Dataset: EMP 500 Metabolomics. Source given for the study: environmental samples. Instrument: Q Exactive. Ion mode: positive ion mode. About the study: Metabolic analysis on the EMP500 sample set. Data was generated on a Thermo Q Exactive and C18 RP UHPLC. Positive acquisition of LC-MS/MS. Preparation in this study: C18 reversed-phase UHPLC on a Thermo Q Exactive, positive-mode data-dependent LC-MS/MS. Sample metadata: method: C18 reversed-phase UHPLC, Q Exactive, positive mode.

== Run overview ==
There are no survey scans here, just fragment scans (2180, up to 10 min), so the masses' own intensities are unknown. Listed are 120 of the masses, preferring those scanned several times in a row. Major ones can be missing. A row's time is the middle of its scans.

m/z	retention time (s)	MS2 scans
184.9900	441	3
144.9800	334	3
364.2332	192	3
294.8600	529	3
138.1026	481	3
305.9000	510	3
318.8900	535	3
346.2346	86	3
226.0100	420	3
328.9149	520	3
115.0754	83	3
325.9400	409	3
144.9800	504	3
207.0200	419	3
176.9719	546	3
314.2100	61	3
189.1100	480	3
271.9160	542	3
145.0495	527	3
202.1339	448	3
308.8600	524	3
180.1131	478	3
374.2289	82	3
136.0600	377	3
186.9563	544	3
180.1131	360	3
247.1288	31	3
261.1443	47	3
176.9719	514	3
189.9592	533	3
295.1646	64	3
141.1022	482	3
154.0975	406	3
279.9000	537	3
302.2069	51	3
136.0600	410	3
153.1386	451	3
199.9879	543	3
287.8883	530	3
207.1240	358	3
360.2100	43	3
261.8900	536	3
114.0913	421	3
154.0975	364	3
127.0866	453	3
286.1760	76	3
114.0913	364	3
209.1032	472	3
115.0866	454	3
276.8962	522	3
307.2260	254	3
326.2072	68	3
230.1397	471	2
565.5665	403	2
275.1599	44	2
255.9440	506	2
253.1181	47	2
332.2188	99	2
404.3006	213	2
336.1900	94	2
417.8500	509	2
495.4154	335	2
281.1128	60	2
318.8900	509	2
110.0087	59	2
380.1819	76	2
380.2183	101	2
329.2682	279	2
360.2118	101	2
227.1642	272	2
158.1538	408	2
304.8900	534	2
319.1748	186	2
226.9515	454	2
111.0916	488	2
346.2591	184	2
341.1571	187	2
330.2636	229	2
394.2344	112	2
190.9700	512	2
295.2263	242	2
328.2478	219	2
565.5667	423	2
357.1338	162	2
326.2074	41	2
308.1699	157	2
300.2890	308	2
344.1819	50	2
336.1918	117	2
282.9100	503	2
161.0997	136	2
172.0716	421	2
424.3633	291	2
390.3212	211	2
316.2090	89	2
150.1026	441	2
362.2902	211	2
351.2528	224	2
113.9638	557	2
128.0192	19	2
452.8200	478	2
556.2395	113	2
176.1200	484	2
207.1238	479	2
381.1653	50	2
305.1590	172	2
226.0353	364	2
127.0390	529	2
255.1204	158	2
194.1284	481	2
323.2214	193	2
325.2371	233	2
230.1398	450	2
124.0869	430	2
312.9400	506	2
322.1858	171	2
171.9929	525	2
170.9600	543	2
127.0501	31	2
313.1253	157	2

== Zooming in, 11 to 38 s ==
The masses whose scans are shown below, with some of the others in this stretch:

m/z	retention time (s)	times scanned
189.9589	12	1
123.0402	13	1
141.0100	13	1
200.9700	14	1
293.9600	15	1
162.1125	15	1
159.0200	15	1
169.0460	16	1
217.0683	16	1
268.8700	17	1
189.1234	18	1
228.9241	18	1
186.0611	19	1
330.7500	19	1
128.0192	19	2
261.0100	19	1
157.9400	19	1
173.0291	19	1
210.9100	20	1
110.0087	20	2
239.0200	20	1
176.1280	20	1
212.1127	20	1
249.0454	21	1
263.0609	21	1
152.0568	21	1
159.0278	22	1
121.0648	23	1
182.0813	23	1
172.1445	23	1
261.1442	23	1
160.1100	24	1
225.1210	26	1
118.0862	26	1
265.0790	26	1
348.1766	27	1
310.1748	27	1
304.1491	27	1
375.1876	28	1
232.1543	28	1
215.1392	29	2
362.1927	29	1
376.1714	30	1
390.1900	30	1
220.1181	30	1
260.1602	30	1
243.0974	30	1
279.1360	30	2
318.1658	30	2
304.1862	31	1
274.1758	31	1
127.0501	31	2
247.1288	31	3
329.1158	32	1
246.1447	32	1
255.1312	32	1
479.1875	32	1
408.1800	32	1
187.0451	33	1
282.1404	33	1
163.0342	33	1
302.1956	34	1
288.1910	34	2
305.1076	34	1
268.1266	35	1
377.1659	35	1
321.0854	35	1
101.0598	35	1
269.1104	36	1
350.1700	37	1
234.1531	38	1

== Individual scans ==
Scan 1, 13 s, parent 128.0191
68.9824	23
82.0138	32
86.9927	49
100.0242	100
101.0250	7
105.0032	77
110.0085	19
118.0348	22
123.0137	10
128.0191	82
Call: Likely magnesium adduct ion: MgC3H6NO3+.

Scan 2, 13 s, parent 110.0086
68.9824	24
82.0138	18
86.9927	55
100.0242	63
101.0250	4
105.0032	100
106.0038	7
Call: Likely magnesium adduct ion: MgC3H4NO2+.

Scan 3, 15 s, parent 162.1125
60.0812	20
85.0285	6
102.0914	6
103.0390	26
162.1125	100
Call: Ion formula C7H16NO3+; adduct and structure open.
Annotated peaks:
  60.0812 = C3H10N+ (C4H6O3 lost)
  85.0285 = C4H5O2+
  102.0914 = C5H12NO+ (C2H4O2 lost)
  103.0390 = C4H7O3+ (C3H9N lost)
  162.1125 = precursor

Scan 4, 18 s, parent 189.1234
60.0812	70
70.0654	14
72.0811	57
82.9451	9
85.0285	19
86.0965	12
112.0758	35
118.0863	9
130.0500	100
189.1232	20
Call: Ion formula C8H17N2O3+; adduct and structure open.
Annotated peaks:
  60.0812 = C3H10N+ (C5H7NO3 lost)
  70.0654 = C4H8N+ (C4H9NO3 lost)
  72.0811 = C4H10N+ (C4H7NO3 lost)
  85.0285 = C4H5O2+ (C4H12N2O lost)
  86.0965 = C5H12N+ (C3H5NO3 lost)
  112.0758 = C6H10NO+ (C2H7NO2 lost)
  118.0863 = C5H12NO2+ (C3H5NO lost)
  130.0500 = C5H8NO3+ (C3H9N lost)
  189.1232 = precursor

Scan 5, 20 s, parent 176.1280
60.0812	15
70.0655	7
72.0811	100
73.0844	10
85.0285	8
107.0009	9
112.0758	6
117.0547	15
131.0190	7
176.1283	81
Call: Ion formula C8H18NO3+; adduct and structure open.
Annotated peaks:
  60.0812 = C3H10N+ (C5H8O3 lost)
  70.0655 = C4H8N+ (C4H10O3 lost)
  72.0811 = C4H10N+ (C4H8O3 lost)
  85.0285 = C4H5O2+
  112.0758 = C6H10NO+
  117.0547 = C5H9O3+ (C3H9N lost)
  176.1283 = precursor

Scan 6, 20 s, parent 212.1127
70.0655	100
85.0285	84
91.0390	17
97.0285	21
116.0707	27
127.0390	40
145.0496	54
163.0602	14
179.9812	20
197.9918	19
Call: Ion formula C7H18NO6+; adduct and structure open.
Annotated peaks:
  85.0285 = C4H5O2+
  91.0390 = C3H7O3+ (C4H11NO3 lost)
  97.0285 = C5H5O2+
  127.0390 = C6H7O3+
  145.0496 = C6H9O4+
  163.0602 = C6H11O5+

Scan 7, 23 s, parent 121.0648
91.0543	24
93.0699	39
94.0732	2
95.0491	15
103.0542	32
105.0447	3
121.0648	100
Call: Ion formula C8H9O+; adduct and structure open.
Annotated peaks:
  91.0543 = C7H7+ (CH2O lost)
  93.0699 = C7H9+ (CO lost)
  95.0491 = C6H7O+ (C2H2 lost)
  103.0542 = C8H7+ (H2O lost)
  121.0648 = precursor

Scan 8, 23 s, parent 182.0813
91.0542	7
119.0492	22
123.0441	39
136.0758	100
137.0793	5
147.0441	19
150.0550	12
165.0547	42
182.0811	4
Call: Level 2: Tyrosine | C9H11NO3 | [M+H]+ | NC(Cc1ccc(O)cc1)C(=O)O. Compound class: Organic acids and derivatives / Carboxylic acids and derivatives.
Annotated peaks:
  91.0542 = C7H7+ (C2H5NO3 lost)
  119.0492 = C8H7O+ (CH5NO2 lost)
  123.0441 = C7H7O2+ (C2H5NO lost)
  136.0758 = C8H10NO+ (CH2O2 lost)
  147.0441 = C9H7O2+ (H2O + NH3 lost)
  165.0547 = C9H9O3+ (NH3 lost)
  182.0811 = precursor

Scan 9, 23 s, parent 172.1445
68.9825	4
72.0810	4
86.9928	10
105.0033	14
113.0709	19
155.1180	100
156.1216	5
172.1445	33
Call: Ion C8H18N3O+, likely [M+H]+ of C8H17N3O; structure open.
Annotated peaks:
  72.0810 = C4H10N+ (C4H8N2O lost)
  113.0709 = C5H9N2O+ (C3H9N lost)
  155.1180 = C8H15N2O+ (NH3 lost)
  172.1445 = precursor

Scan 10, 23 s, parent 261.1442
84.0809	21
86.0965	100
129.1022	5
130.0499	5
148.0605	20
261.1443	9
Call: C11H20N2O5, seen as [M+H]+. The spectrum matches Leu-Glu, CC(C)CC(N)C(=O)NC(CCC(=O)O)C(=O)O (MSI level 2). Regioisomers cannot be ruled out by MS2. Class: Carboxylic acids and derivatives.
Annotated peaks:
  84.0809 = C5H10N+ (C6H11NO5 lost)
  86.0965 = C5H12N+ (C6H9NO5 lost)
  129.1022 = C6H13N2O+ (C5H8O4 lost)
  130.0499 = C5H8NO3+ (C6H13NO2 lost)
  148.0605 = C5H10NO4+ (C6H11NO lost)
  261.1443 = precursor

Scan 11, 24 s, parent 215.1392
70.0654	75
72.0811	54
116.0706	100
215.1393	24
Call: Neutral formula C10H18N2O3 ([M+H]+); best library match Valylproline, SMILES CC(C)C(N)C(=O)N1CCCC1C(=O)O. Class: Carboxylic acids and derivatives.
Annotated peaks:
  70.0654 = C4H8N+ pyrrolinium (proline/pyrrolidine immonium)
  72.0811 = C4H10N+ valine immonium
  116.0706 = C5H10NO2+ (C5H9NO lost)
  215.1393 = precursor

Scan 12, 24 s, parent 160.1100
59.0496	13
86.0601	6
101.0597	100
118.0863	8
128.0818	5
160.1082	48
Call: Ion C6H14N3O2+, likely [M+H]+ of C6H13N3O2; structure open. Likely class: Carboxylic acids and derivatives.
Annotated peaks:
  59.0496 = C3H7O+ (C3H7N3O lost)
  86.0601 = C4H8NO+ (C2H6N2O lost)
  101.0597 = C5H9O2+ (CH5N3 lost)
  118.0863 = C5H12NO2+ (CH2N2 lost)
  128.0818 = C5H10N3O+ (CH4O lost)
  160.1082 = precursor

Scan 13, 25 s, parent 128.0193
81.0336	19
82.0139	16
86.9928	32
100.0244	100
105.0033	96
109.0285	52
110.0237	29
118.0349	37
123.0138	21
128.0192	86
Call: Likely magnesium adduct ion: MgC3H6NO3+.

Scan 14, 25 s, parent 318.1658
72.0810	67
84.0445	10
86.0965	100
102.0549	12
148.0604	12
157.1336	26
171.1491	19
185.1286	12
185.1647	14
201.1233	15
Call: Ion C13H24N3O6+, likely [M+H]+ of C13H23N3O6; structure open.
Annotated peaks:
  72.0810 = C4H10N+
  84.0445 = C4H6NO+
  86.0965 = C5H12N+
  102.0549 = C4H8NO2+
  148.0604 = C5H10NO4+ (C8H14N2O2 lost)
  157.1336 = C8H17N2O+ (C5H7NO5 lost)
  171.1491 = C9H19N2O+ (C4H5NO5 lost)
  185.1286 = C9H17N2O2+ (C4H7NO4 lost)
  185.1647 = C10H21N2O+ (C3H3NO5 lost)
  201.1233 = C9H17N2O3+ (C4H7NO3 lost)

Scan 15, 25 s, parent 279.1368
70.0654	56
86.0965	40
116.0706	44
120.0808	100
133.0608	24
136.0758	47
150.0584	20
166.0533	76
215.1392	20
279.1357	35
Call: Ion C11H23N2O4S+, likely [M+H]+ of C11H22N2O4S; structure open. Likely class: Carboxylic acids and derivatives.
Annotated peaks:
  70.0654 = C4H8N+
  86.0965 = C5H12N+ (C6H11NO4S lost)
  116.0706 = C5H10NO2+ (C6H13NO2S lost)
  120.0808 = C8H10N+
  133.0608 = C4H9N2O3+ (C7H14OS lost)
  136.0758 = C8H10NO+
  150.0584 = C5H12NO2S+ (C6H11NO2 lost)
  166.0533 = C5H12NO3S+ (C6H11NO lost)
  215.1392 = C10H19N2O3+ (CH4OS lost)
  279.1357 = precursor

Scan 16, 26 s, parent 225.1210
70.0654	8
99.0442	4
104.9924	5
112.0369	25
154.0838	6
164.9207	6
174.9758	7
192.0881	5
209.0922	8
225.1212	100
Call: Ion formula probably C9H18N2NaO3+.
Annotated peaks:
  70.0654 = C4H8N+ (C5H10NNaO3 lost)
  99.0442 = C5H7O2+ (C4H11N2NaO lost)
  112.0369 = C3H7NNaO2+ (C6H11NO lost)
  154.0838 = C6H13NNaO2+ (C3H5NO lost)
  225.1212 = precursor
Ranked candidates for C9H18N2O3 [M+Na]+:
  Leu-ala, CC(C)CC(N)C(=O)NC(C)C(=O)O: 22%
  Ala-Leu, CC(C)CC(NC(=O)C(C)N)C(=O)O: 7%
  other: 71%

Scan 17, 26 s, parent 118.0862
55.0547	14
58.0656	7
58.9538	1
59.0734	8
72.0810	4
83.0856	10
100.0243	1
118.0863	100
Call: Ion formula C5H12NO2+; adduct and structure open.
Annotated peaks:
  55.0547 = C4H7+ (CH5NO2 lost)
  58.0656 = C3H8N+ (C2H4O2 lost)
  72.0810 = C4H10N+ (CH2O2 lost)
  118.0863 = precursor

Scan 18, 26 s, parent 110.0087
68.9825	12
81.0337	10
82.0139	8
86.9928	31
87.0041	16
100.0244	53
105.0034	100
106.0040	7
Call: Likely magnesium adduct ion: MgC3H4NO2+.

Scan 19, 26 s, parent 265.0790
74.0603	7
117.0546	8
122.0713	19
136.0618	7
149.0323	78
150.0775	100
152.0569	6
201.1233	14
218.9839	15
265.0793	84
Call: Ion formula C10H14N2NaO5+; adduct and structure open.

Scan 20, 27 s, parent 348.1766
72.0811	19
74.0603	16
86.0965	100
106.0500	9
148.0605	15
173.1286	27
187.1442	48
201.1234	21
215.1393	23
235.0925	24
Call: Ion C14H26N3O7+, likely [M+H]+ of C14H25N3O7; structure open. Likely class: Polypeptides.
Annotated peaks:
  72.0811 = C4H10N+
  74.0603 = C3H8NO+
  86.0965 = C5H12N+
  106.0500 = C3H8NO3+
  148.0605 = C5H10NO4+
  173.1286 = C8H17N2O2+ (C6H9NO5 lost)
  187.1442 = C9H19N2O2+ (C5H7NO5 lost)
  201.1234 = C9H17N2O3+ (C5H9NO4 lost)
  215.1393 = C10H19N2O3+ (C4H7NO4 lost)
  235.0925 = C8H15N2O6+ (C6H11NO lost)
Ranked candidates for C14H25N3O7 [M+H]+:
  Leu-Ser-Glu, CC(C)CC(N)C(=O)NC(CO)C(=O)NC(CCC(=O)O)C(=O)O: 14%
  other: 86%

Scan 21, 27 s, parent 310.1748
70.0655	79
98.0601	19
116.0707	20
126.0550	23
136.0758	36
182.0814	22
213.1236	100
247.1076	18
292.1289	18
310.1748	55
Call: [M+H]+ of C15H23N3O4; a weak lead is Pro-Pro-Pro, O=C(O)C1CCCN1C(=O)C1CCCN1C(=O)C1CCCN1 or something close to it. Likely class: Polypeptides.
Annotated peaks:
  70.0655 = C4H8N+
  98.0601 = C5H8NO+
  116.0707 = C5H10NO2+ (C10H14N2O2 lost)
  126.0550 = C6H8NO2+ (C9H16N2O2 lost)
  136.0758 = C8H10NO+ (C7H14N2O3 lost)
  182.0814 = C9H12NO3+ (C6H12N2O lost)
  213.1236 = C10H17N2O3+ (C5H7NO lost)
  247.1076 = C13H15N2O3+
  310.1748 = precursor

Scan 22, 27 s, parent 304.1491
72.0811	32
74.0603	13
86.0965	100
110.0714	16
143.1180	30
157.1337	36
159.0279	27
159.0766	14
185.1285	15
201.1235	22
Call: Ion C12H22N3O6+, likely [M+H]+ of C12H21N3O6; structure open.
Annotated peaks:
  72.0811 = C4H10N+
  74.0603 = C3H8NO+
  86.0965 = C5H12N+
  110.0714 = C5H8N3+ (C7H14O6 lost)
  143.1180 = C7H15N2O+ (C5H7NO5 lost)
  157.1337 = C8H17N2O+ (C4H5NO5 lost)
  159.0766 = C6H11N2O3+ (C6H11NO3 lost)
  185.1285 = C9H17N2O2+ (C3H5NO4 lost)
  201.1235 = C9H17N2O3+ (C3H5NO3 lost)

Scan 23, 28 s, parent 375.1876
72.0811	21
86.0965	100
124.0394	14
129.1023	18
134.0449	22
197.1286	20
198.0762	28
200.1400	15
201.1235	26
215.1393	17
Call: Ion C15H27N4O7+, likely [M+H]+ of C15H26N4O7; structure open.
Annotated peaks:
  72.0811 = C4H10N+
  86.0965 = C5H12N+
  124.0394 = C6H6NO2+
  129.1023 = C6H13N2O+
  134.0449 = C4H8NO4+
  197.1286 = C10H17N2O2+ (C5H10N2O5 lost)
  198.0762 = C9H12NO4+ (C6H15N3O3 lost)
  200.1400 = C9H18N3O2+ (C6H9NO5 lost)
  201.1235 = C9H17N2O3+ (C6H10N2O4 lost)
  215.1393 = C10H19N2O3+ (C5H8N2O4 lost)
Ranked candidates for C15H26N4O7 [M+H]+:
  Asp-Ile-Gln, CCC(C)C(NC(=O)C(N)CC(=O)O)C(=O)NC(CCC(N)=O)C(=O)O: 11%
  Leu-Asp-Gln, CC(C)CC(N)C(=O)NC(CC(=O)O)C(=O)NC(CCC(N)=O)C(=O)O: 9%
  CC(C)CC(NC(=O)C(N)CC(=O)O)C(=O)NC(CCC(=O)O)C(N)=O: 6%
  Asp-Leu-Gln, CC(C)CC(NC(=O)C(N)CC(=O)O)C(=O)NC(CCC(N)=O)C(=O)O: 5%
  other: 69%

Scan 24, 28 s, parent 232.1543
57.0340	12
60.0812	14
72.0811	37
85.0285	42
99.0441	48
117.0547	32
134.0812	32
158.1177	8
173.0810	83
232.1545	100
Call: CAR 4:0, C11H21NO4, [M+H]+; acylcarnitine by its class-specific fragments.
Annotated peaks:
  57.0340 = C3H5O+ (C8H17NO3 lost)
  60.0812 = C3H10N+ (C8H12O4 lost)
  72.0811 = C4H10N+ (C7H12O4 lost)
  85.0285 = C4H5O2+ (C7H17NO2 lost)
  99.0441 = C5H7O2+ (C6H15NO2 lost)
  117.0547 = C5H9O3+ (C6H13NO lost)
  134.0812 = C5H12NO3+ (C6H10O lost)
  158.1177 = C8H16NO2+ (C3H6O2 lost)
  173.0810 = C8H13O4+ (C3H9N lost)
  232.1545 = precursor

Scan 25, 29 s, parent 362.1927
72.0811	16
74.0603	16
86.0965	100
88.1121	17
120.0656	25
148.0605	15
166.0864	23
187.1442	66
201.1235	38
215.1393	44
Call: Ion C15H28N3O7+, likely [M+H]+ of C15H27N3O7; structure open. Likely class: Polypeptides.
Annotated peaks:
  72.0811 = C4H10N+
  74.0603 = C3H8NO+
  86.0965 = C5H12N+
  88.1121 = C5H14N+
  120.0656 = C4H10NO3+
  148.0605 = C5H10NO4+
  166.0864 = C9H12NO2+ (C6H16N2O5 lost)
  187.1442 = C9H19N2O2+ (C6H9NO5 lost)
  201.1235 = C9H17N2O3+ (C6H11NO4 lost)
  215.1393 = C10H19N2O3+ (C5H9NO4 lost)
Ranked candidates for C15H27N3O7 [M+H]+:
  Leu-Thr-Glu, CC(C)CC(N)C(=O)NC(C(=O)NC(CCC(=O)O)C(=O)O)C(C)O: 12%
  Ile-Thr-Glu, CCC(C)C(N)C(=O)NC(C(=O)NC(CCC(=O)O)C(=O)O)C(C)O: 9%
  other: 79%

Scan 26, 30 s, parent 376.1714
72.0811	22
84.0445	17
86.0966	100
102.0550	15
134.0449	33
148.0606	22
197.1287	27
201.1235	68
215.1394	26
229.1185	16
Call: Ion C15H26N3O8+, likely [M+H]+ of C15H25N3O8; structure open.
Annotated peaks:
  72.0811 = C4H10N+
  84.0445 = C4H6NO+
  86.0966 = C5H12N+
  102.0550 = C4H8NO2+
  134.0449 = C4H8NO4+
  148.0606 = C5H10NO4+
  197.1287 = C10H17N2O2+ (C5H9NO6 lost)
  201.1235 = C9H17N2O3+ (C6H9NO5 lost)
  215.1394 = C10H19N2O3+ (C5H7NO5 lost)
  229.1185 = C10H17N2O4+ (C5H9NO4 lost)
Ranked candidates for C15H25N3O8 [M+H]+:
  Asp-Ile-Glu, CCC(C)C(NC(=O)C(N)CC(=O)O)C(=O)NC(CCC(=O)O)C(=O)O: 7%
  Asp-Leu-Glu, CC(C)CC(NC(=O)C(N)CC(=O)O)C(=O)NC(CCC(=O)O)C(=O)O: 5%
  other: 88%

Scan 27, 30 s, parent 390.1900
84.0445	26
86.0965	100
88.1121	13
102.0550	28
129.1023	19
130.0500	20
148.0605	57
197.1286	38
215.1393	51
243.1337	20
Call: [M+H]+ of C16H27N3O8; a weak lead is Glu-Leu-Glu, CC(C)CC(NC(=O)C(N)CCC(=O)O)C(=O)NC(CCC(=O)O)C(=O)O or something close to it. Likely class: Polypeptides.
Annotated peaks:
  84.0445 = C4H6NO+
  86.0965 = C5H12N+
  88.1121 = C5H14N+
  102.0550 = C4H8NO2+
  129.1023 = C6H13N2O+
  130.0500 = C5H8NO3+
  148.0605 = C5H10NO4+
  197.1286 = C10H17N2O2+ (C6H11NO6 lost)
  215.1393 = C10H19N2O3+ (C6H9NO5 lost)
  243.1337 = C11H19N2O4+ (C5H9NO4 lost)

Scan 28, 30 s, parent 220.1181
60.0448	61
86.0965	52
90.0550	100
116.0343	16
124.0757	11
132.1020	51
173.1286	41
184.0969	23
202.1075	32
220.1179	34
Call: [M+H]+ of C9H17NO5, probably pantothenic acid, CC(C)(CO)C(O)C(=O)NCCC(=O)O.
Annotated peaks:
  60.0448 = C2H6NO+ (C7H12O4 lost)
  86.0965 = C5H12N+ (C4H6O5 lost)
  90.0550 = C3H8NO2+ (C6H10O3 lost)
  116.0343 = C4H6NO3+ (C5H12O2 lost)
  124.0757 = C7H10NO+
  132.1020 = C6H14NO2+ (C3H4O3 lost)
  184.0969 = C9H14NO3+ (2 H2O lost)
  202.1075 = C9H16NO4+ (H2O lost)
  220.1179 = precursor
Ranked candidates for C9H17NO5 [M+H]+:
  pantothenic acid, CC(C)(CO)C(O)C(=O)NCCC(=O)O: 83%
  other: 17%

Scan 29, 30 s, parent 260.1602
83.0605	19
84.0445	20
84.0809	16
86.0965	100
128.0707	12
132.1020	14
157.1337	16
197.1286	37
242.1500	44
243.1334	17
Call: Ion C11H22N3O4+, likely [M+H]+ of C11H21N3O4; structure open. Likely class: Carboxylic acids and derivatives.
Annotated peaks:
  83.0605 = C4H7N2+ (C7H15NO4 lost)
  84.0445 = C4H6NO+ (C7H16N2O3 lost)
  84.0809 = C5H10N+ (C6H12N2O4 lost)
  86.0965 = C5H12N+ (C6H10N2O4 lost)
  128.0707 = C6H10NO2+ (C5H12N2O2 lost)
  132.1020 = C6H14NO2+ (C5H8N2O2 lost)
  157.1337 = C8H17N2O+ (C3H5NO3 lost)
  197.1286 = C10H17N2O2+ (CH5NO2 lost)
  242.1500 = C11H20N3O3+ (H2O lost)
  243.1334 = C11H19N2O4+ (NH3 lost)
Ranked candidates for C11H21N3O4 [M+H]+:
  Gln-Ile, CCC(C)C(NC(=O)C(N)CCC(N)=O)C(=O)O: 10%
  Gln-Leu, CC(C)CC(NC(=O)C(N)CCC(N)=O)C(=O)O: 6%
  other: 84%

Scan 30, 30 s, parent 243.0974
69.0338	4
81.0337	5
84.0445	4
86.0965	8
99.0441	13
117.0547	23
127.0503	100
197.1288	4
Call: Putatively Thymidine (C10H14N2O5, [M+H]+): Cc1cn(C2CC(O)C(CO)O2)c(=O)[nH]c1=O. Compound class: Pyrimidine nucleosides.
Annotated peaks:
  69.0338 = C4H5O+ (C6H10N2O4 lost)
  81.0337 = C5H5O+ (C5H10N2O4 lost)
  84.0445 = C4H6NO+ (C6H9NO4 lost)
  99.0441 = C5H7O2+ (C5H8N2O3 lost)
  117.0547 = C5H9O3+ (C5H6N2O2 lost)
  127.0503 = C5H7N2O2+ (C5H8O3 lost)

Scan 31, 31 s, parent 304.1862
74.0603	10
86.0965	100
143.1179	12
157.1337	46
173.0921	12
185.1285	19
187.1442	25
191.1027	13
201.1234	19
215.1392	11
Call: Ion C13H26N3O5+, likely [M+H]+ of C13H25N3O5; structure open. Likely class: Polypeptides.
Annotated peaks:
  74.0603 = C3H8NO+
  86.0965 = C5H12N+
  143.1179 = C7H15N2O+ (C6H11NO4 lost)
  157.1337 = C8H17N2O+ (C5H9NO4 lost)
  173.0921 = C7H13N2O3+ (C6H13NO2 lost)
  185.1285 = C9H17N2O2+ (C4H9NO3 lost)
  187.1442 = C9H19N2O2+ (C4H7NO3 lost)
  191.1027 = C7H15N2O4+ (C6H11NO lost)
  201.1234 = C9H17N2O3+ (C4H9NO2 lost)
  215.1392 = C10H19N2O3+ (C3H7NO2 lost)

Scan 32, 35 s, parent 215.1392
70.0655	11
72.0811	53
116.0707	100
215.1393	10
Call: Putatively Valylproline (C10H18N2O3, [M+H]+): CC(C)C(N)C(=O)N1CCCC1C(=O)O. Compound class: Carboxylic acids and derivatives.
Annotated peaks:
  70.0655 = C4H8N+ pyrrolinium (proline/pyrrolidine immonium)
  72.0811 = C4H10N+ valine immonium
  116.0707 = C5H10NO2+ (C5H9NO lost)
  215.1393 = precursor

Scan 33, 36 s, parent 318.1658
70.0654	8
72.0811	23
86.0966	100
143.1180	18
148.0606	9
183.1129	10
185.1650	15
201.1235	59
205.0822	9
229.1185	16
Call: Ion C13H24N3O6+, likely [M+H]+ of C13H23N3O6; structure open.
Annotated peaks:
  70.0654 = C4H8N+
  72.0811 = C4H10N+
  86.0966 = C5H12N+
  143.1180 = C7H15N2O+ (C6H9NO5 lost)
  148.0606 = C5H10NO4+ (C8H14N2O2 lost)
  183.1129 = C9H15N2O2+ (C4H9NO4 lost)
  185.1650 = C10H21N2O+ (C3H3NO5 lost)
  201.1235 = C9H17N2O3+ (C4H7NO3 lost)
  205.0822 = C7H13N2O5+ (C6H11NO lost)
  229.1185 = C10H17N2O4+ (C3H7NO2 lost)

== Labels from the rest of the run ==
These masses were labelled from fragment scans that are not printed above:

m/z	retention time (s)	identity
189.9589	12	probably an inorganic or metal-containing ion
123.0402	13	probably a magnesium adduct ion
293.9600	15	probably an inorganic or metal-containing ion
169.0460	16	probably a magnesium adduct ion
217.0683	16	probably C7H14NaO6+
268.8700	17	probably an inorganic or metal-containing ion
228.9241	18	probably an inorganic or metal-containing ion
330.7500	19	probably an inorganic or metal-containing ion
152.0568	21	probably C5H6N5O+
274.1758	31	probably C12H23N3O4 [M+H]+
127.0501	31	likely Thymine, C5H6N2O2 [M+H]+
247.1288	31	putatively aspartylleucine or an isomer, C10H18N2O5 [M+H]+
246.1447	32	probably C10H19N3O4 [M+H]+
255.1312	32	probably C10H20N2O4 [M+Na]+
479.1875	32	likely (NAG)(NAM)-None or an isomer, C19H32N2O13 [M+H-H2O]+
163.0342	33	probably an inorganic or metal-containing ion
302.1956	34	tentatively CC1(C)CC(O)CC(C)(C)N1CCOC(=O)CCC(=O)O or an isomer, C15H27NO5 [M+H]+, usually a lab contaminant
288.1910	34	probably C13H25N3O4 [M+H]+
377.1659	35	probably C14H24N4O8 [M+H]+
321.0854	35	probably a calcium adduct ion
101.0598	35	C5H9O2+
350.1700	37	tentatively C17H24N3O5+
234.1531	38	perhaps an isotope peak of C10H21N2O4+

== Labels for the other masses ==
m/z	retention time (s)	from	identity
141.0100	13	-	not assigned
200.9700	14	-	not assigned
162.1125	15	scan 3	C7H16NO3+
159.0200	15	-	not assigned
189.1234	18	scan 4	C8H17N2O3+
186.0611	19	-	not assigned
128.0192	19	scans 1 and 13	probably a magnesium adduct ion
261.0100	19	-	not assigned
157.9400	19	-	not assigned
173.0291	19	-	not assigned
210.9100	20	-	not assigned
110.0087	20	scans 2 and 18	probably a magnesium adduct ion
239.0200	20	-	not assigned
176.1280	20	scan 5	C8H18NO3+
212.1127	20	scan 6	C7H18NO6+
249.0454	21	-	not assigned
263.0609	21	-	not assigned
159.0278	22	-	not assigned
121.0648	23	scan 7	C8H9O+
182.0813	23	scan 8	putatively Tyrosine, C9H11NO3 [M+H]+
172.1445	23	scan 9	probably C8H17N3O [M+H]+
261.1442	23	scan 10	putatively Leu-Glu or an isomer, C11H20N2O5 [M+H]+
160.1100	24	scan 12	probably C6H13N3O2 [M+H]+
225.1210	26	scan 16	tentatively C9H18N2NaO3+
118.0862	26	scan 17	C5H12NO2+
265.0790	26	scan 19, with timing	probably [M+Na]+ of the molecule that gives 243.0974 (putatively Thymidine)
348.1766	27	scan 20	probably C14H25N3O7 [M+H]+
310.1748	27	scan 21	tentatively Pro-Pro-Pro or an isomer, C15H23N3O4 [M+H]+
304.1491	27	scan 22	probably C12H21N3O6 [M+H]+
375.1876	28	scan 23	probably C15H26N4O7 [M+H]+
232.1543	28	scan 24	CAR 4:0, C11H21NO4 [M+H]+
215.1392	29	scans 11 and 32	putatively Valylproline, C10H18N2O3 [M+H]+
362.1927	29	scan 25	probably C15H27N3O7 [M+H]+
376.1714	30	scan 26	probably C15H25N3O8 [M+H]+
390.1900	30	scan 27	tentatively Glu-Leu-Glu or an isomer, C16H27N3O8 [M+H]+
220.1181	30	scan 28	likely pantothenic acid, C9H17NO5 [M+H]+
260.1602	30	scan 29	probably C11H21N3O4 [M+H]+
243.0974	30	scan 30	putatively Thymidine, C10H14N2O5 [M+H]+
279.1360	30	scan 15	probably C11H22N2O4S [M+H]+
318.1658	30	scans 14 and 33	probably C13H23N3O6 [M+H]+
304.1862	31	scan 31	probably C13H25N3O5 [M+H]+
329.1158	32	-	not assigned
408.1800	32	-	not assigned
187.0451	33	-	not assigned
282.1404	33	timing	probably [M+Na]+ of the molecule that gives 260.1602 (C11H21N3O4)
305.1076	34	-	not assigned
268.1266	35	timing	probably [M+Na]+ of the molecule that gives 246.1447 (C10H19N3O4)
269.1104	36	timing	probably [M+Na]+ of the molecule that gives 247.1288 (putatively aspartylleucine or an isomer)

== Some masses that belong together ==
- At 30 s, 2 masses probably come from one molecule, C11H21N3O4: 260.1602 [M+H]+ and 282.1404 [M+Na]+.
- At 30 s, 2 masses probably come from one molecule, putatively Thymidine (C10H14N2O5): 243.0974 [M+H]+ and 265.0790 [M+Na]+.
- At 31 s, 2 masses probably come from one molecule, putatively aspartylleucine or an isomer (C10H18N2O5): 247.1288 [M+H]+ and 269.1104 [M+Na]+.
- At 32 s, 2 masses probably come from one molecule, C10H19N3O4: 246.1447 [M+H]+ and 268.1266 [M+Na]+.